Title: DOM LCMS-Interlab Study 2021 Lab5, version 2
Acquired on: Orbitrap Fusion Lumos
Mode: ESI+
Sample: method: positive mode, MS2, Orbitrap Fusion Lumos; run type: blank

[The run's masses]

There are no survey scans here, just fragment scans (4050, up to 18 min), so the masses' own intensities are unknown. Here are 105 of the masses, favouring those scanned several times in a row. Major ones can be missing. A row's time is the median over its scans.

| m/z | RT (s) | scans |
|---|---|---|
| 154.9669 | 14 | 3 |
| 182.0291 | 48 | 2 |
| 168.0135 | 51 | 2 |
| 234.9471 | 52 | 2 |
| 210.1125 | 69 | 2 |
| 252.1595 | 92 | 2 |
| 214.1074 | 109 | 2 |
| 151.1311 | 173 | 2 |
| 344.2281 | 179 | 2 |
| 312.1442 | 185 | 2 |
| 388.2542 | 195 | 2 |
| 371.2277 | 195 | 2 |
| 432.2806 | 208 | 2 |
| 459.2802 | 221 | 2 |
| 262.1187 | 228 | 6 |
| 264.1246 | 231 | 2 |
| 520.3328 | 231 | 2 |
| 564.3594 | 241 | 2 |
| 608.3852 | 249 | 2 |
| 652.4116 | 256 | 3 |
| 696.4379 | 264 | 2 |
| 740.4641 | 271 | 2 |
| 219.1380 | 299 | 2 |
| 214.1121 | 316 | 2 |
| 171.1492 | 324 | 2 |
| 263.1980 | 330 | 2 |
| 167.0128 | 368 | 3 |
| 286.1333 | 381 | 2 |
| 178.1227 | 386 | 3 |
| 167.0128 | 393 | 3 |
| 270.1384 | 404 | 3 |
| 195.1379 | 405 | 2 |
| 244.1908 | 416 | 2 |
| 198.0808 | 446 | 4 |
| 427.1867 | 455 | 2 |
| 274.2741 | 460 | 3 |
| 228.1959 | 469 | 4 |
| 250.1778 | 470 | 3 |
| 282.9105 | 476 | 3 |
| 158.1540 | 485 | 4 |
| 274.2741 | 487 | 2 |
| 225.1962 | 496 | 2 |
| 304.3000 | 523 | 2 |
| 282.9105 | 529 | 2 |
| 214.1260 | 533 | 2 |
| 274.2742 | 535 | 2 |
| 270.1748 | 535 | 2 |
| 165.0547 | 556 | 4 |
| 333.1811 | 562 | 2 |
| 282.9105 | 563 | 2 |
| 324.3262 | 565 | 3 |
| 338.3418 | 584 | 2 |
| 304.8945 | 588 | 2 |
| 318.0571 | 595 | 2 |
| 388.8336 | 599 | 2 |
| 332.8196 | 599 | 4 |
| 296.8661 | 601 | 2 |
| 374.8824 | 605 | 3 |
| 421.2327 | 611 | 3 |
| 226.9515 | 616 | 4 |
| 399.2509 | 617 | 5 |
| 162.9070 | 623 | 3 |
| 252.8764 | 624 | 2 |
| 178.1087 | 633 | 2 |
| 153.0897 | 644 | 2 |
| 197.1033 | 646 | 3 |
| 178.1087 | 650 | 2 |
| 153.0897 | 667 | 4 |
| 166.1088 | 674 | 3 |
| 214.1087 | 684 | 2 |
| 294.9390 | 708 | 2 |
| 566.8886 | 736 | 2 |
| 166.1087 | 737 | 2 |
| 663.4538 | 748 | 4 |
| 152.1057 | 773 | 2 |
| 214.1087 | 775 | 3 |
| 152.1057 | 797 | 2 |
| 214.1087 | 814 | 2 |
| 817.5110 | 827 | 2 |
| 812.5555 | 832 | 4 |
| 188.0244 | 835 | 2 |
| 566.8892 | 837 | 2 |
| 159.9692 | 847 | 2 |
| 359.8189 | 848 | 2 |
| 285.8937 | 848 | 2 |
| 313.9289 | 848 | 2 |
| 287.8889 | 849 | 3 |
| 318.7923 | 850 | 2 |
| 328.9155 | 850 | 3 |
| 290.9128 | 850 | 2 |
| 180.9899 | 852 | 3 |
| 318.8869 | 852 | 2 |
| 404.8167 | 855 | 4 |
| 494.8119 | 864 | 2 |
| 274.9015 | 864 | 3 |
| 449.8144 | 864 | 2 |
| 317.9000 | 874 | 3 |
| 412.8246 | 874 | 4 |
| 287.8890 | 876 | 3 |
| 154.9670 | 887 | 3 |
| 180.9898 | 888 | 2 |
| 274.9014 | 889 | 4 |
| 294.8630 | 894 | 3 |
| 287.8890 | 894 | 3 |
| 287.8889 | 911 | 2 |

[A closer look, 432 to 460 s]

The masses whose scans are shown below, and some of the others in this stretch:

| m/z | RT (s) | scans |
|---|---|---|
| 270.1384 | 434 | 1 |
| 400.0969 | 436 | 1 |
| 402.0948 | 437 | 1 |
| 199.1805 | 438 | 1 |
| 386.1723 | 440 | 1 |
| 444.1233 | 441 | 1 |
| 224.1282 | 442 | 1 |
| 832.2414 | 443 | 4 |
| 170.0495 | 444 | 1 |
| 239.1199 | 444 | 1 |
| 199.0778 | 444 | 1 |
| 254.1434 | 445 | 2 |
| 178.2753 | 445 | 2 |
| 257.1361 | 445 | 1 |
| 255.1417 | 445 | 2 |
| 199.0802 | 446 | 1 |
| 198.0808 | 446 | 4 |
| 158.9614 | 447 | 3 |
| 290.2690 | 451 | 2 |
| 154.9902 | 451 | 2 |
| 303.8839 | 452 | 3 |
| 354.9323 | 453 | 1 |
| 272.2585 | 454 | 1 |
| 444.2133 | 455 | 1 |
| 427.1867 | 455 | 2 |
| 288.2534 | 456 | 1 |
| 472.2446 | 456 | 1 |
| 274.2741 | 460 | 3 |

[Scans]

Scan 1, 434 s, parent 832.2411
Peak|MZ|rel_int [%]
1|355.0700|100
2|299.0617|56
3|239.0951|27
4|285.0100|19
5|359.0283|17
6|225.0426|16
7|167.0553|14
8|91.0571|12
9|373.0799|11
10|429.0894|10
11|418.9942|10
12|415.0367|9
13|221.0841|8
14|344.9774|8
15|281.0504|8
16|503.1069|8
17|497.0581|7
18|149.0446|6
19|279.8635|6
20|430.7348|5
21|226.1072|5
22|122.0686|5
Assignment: Reads as siloxane background ion. (p = 0.95)

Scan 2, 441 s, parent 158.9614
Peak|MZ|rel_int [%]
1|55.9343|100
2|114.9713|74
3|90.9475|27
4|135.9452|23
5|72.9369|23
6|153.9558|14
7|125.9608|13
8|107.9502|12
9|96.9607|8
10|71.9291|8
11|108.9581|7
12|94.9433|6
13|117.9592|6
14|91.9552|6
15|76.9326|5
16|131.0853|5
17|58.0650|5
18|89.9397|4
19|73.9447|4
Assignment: Reads as salt cluster ion. (p = 0.80)

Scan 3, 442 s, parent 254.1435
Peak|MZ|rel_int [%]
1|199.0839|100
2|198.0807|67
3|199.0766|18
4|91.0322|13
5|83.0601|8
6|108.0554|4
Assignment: [M+H]+ of C11H19N5S; best candidate, uncertain: Irgarol, CSc1nc(NC2CC2)nc(NC(C)(C)C)n1. Some main peaks are unassigned, so the spectrum may be mixed.

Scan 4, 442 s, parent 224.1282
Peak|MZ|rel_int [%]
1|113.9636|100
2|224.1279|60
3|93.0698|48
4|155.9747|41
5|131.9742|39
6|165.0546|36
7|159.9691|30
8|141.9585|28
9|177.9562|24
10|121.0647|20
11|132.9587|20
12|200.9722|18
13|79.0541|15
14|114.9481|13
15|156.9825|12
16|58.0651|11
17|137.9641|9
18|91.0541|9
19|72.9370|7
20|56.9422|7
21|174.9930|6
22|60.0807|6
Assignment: Ion formula probably C12H18NO3+. Some main peaks are unassigned, so the spectrum may be mixed.

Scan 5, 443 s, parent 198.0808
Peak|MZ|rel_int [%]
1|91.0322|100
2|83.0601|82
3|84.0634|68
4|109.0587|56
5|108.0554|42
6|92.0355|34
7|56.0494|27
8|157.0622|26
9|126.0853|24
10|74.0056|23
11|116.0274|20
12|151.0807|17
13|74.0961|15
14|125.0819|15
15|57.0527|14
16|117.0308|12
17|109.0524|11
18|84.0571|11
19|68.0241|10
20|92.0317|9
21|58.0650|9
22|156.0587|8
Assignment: Composition C7H12N5S+; not identified further. (p = 0.93). Class: Triazines.
Peak formulas, by exact mass: 156.0587 C6H10N3S+ (CH2N2 lost) | 125.0819 C5H9N4+ (C2H3NS lost) | 116.0274 C3H6N3S+ (C4H6N2 lost) | 108.0554 C5H6N3+ (C2H6N2S lost) | 91.0322 C2H7N2S+ | 83.0601 C4H7N2+ | 74.0056 C2H4NS+ | 58.0650 C3H8N+ | 56.0494 C3H6N+

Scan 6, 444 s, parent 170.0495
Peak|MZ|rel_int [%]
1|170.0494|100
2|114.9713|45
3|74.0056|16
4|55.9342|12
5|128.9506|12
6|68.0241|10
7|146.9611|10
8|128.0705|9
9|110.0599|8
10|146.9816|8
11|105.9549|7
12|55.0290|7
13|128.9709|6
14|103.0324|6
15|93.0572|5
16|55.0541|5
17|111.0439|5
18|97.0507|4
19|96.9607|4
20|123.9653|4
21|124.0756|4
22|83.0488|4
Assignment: By mass alone: 124.0756 C7H10NO+, 110.0599 C6H8NO+, 97.0507 C3H5N4+, 68.0241 C2H2N3+, 55.0541 C4H7+, 55.0290 C2H3N2+.

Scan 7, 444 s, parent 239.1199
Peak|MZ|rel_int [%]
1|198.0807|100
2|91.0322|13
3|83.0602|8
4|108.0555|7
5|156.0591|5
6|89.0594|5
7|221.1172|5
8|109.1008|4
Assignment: By mass alone: 83.0602 C4H7N2+. Tentative formulas, best first: C14H20ClO+ 0.13.

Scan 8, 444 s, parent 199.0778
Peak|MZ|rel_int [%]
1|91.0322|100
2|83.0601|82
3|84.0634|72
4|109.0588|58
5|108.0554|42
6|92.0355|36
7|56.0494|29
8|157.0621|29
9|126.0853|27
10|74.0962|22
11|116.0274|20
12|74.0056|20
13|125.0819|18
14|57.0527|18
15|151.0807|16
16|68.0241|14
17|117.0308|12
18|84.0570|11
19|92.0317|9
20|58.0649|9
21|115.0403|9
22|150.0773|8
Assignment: By mass alone: 150.0773 C6H8N5+, 125.0819 C5H9N4+, 68.0241 C2H2N3+.

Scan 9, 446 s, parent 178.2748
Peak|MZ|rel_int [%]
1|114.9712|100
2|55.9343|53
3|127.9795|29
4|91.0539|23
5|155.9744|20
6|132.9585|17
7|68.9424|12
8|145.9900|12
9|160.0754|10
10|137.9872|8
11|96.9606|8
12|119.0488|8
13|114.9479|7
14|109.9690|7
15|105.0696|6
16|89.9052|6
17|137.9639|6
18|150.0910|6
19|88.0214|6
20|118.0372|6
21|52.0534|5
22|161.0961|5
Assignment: Not annotated.

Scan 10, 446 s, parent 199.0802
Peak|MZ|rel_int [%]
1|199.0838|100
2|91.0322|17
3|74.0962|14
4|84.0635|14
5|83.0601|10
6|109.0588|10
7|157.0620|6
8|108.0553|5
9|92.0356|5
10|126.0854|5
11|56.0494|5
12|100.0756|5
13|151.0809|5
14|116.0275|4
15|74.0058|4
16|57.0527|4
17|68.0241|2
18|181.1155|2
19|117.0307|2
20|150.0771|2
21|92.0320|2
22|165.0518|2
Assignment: Not annotated.

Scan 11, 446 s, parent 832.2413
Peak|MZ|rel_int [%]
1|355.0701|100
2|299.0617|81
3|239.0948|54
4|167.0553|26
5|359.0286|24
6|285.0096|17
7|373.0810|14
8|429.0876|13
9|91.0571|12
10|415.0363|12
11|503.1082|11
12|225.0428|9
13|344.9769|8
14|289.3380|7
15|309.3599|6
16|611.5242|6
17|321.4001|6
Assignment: Reads as siloxane background ion. (p = 0.95)

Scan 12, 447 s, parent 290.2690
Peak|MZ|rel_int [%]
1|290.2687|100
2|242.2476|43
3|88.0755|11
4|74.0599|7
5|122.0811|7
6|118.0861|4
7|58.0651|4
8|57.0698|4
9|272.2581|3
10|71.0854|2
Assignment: Ion C16H36NO3+, likely [M+H]+ of C16H35NO3; structure open. (p = 0.89). Class: Organonitrogen compounds.
Candidates for C16H35NO3 [M+H]+, with the chance of each: 49% N,N-bis(2-hydroxyethyl)dodecan-1-amine oxide, CCCCCCCCCCCC[N+]([O-])(CCO)CCO | 51% not listed
Peak formulas, by exact mass: 290.2687 C16H36NO3+ precursor | 272.2581 C16H34NO2+ (H2O lost) | 242.2476 C15H32NO+ (CH4O2 lost) | 122.0811 C4H12NO3+ | 118.0861 C5H12NO2+ | 88.0755 C4H10NO+ | 74.0599 C3H8NO+ | 71.0854 C5H11+ | 58.0651 C3H8N+ | 57.0698 C4H9+

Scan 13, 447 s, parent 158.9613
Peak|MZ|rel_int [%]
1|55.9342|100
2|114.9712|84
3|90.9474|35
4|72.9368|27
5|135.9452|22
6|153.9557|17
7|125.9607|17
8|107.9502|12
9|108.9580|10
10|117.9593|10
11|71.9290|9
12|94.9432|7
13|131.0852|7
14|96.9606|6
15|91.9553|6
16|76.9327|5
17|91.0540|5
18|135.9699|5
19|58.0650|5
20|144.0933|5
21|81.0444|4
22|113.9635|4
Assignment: Reads as salt cluster ion. (p = 0.80)

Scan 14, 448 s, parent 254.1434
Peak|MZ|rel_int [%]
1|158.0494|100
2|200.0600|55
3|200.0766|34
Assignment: [M+H]+ of C11H19N5S; best candidate, uncertain: Irgarol, CSc1nc(NC2CC2)nc(NC(C)(C)C)n1. (p = 0.61). Class: Triazines. This scan alone may not settle the call.
Candidates for C11H19N5S [M+H]+, with the chance of each: 61% Irgarol, CSc1nc(NC2CC2)nc(NC(C)(C)C)n1 | 3% C=CCNc1nc(NC(C)(C)C)nc(SC)n1 (in silico) | 36% not listed

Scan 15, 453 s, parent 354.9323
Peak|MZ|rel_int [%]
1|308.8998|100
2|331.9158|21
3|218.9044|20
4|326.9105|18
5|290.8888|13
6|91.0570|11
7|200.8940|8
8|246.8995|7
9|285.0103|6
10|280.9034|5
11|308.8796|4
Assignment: Reads as inorganic or metal-containing ion. (p = 0.80)

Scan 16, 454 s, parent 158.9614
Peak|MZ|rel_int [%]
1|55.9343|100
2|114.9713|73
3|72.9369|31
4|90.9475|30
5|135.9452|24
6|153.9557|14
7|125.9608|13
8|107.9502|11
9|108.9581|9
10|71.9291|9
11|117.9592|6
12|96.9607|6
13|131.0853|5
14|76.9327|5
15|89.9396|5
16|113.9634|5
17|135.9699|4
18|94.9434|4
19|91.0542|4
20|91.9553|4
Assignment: Reads as salt cluster ion. (p = 0.80)

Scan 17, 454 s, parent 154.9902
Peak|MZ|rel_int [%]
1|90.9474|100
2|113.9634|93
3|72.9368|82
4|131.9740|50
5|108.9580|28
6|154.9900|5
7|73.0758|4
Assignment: Reads as inorganic or metal-containing ion. (p = 0.80)

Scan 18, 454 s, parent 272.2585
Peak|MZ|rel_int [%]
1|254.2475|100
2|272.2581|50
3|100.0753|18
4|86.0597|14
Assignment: Ion C16H34NO2+, likely [M+H]+ of C16H33NO2; structure open. (p = 0.80).
Candidates for C16H33NO2 [M+H]+, with the chance of each: 11% CCCCCCCCCCCCN1CCOC(O)C1 (in silico) | 89% not listed
Peak formulas, by exact mass: 272.2581 C16H34NO2+ precursor | 254.2475 C16H32NO+ (H2O lost) | 100.0753 C5H10NO+ | 86.0597 C4H8NO+

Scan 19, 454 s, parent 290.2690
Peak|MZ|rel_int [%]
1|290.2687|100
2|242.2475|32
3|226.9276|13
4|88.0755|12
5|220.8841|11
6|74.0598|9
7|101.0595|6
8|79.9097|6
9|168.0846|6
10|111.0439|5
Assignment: Ion C16H36NO3+, likely [M+H]+ of C16H35NO3; structure open. (p = 0.85).
Candidates for C16H32O3 [M+NH4]+, with the chance of each: 11% 16-hydroxypalmitic acid, O=C(O)CCCCCCCCCCCCCCCO | 89% not listed
Peak formulas, by exact mass: 290.2687 C16H36NO3+ precursor | 242.2475 C15H32NO+ (CH4O2 lost) | 101.0595 C5H9O2+ | 88.0755 C4H10NO+ | 74.0598 C3H8NO+

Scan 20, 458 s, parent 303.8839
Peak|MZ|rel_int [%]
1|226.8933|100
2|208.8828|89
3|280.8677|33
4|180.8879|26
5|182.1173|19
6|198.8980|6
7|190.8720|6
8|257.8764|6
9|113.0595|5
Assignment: Reads as inorganic or metal-containing ion. (p = 0.80)

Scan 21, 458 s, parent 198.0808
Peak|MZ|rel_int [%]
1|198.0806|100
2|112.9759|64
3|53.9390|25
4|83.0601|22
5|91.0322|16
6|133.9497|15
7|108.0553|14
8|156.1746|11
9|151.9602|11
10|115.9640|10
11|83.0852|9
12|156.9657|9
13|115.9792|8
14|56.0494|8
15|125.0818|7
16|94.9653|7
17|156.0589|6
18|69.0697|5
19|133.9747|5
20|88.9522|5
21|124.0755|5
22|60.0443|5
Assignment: Composition C7H12N5S+; not identified further. This scan alone may not settle the call.

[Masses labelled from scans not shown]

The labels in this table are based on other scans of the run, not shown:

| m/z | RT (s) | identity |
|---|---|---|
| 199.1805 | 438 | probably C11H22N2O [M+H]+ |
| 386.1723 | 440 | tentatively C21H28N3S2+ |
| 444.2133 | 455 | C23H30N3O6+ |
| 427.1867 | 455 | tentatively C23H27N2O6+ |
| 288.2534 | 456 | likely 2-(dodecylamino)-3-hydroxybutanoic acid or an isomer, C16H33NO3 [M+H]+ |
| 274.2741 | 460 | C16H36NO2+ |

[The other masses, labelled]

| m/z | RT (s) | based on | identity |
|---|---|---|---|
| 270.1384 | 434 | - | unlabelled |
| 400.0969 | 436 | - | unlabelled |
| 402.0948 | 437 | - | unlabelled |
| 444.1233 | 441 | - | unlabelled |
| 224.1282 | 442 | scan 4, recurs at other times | tentatively C12H18NO3+ (the spectrum may be mixed) (perhaps background, or a peak's tail) |
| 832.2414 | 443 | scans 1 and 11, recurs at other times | probably a siloxane background ion (perhaps background, or a peak's tail) |
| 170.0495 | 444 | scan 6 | unlabelled |
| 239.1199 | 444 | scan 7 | unlabelled |
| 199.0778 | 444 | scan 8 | unlabelled |
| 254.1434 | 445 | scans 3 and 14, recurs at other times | tentatively Irgarol, C11H19N5S [M+H]+ (the spectrum may be mixed) (perhaps background, or a peak's tail) |
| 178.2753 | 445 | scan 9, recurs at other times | unlabelled (perhaps background, or a peak's tail) |
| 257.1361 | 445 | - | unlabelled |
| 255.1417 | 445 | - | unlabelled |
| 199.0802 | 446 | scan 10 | unlabelled |
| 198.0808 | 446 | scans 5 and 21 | C7H12N5S+ |
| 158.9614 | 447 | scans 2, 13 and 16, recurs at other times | probably a salt cluster ion (perhaps background, or a peak's tail) |
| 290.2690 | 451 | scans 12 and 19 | probably C16H35NO3 [M+H]+ |
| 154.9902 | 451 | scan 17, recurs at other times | probably an inorganic or metal-containing ion (perhaps background, or a peak's tail) |
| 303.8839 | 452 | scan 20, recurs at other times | probably an inorganic or metal-containing ion (perhaps background, or a peak's tail) |
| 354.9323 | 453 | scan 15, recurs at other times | probably an inorganic or metal-containing ion (perhaps background, or a peak's tail) |
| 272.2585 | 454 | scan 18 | probably C16H33NO2 [M+H]+ |
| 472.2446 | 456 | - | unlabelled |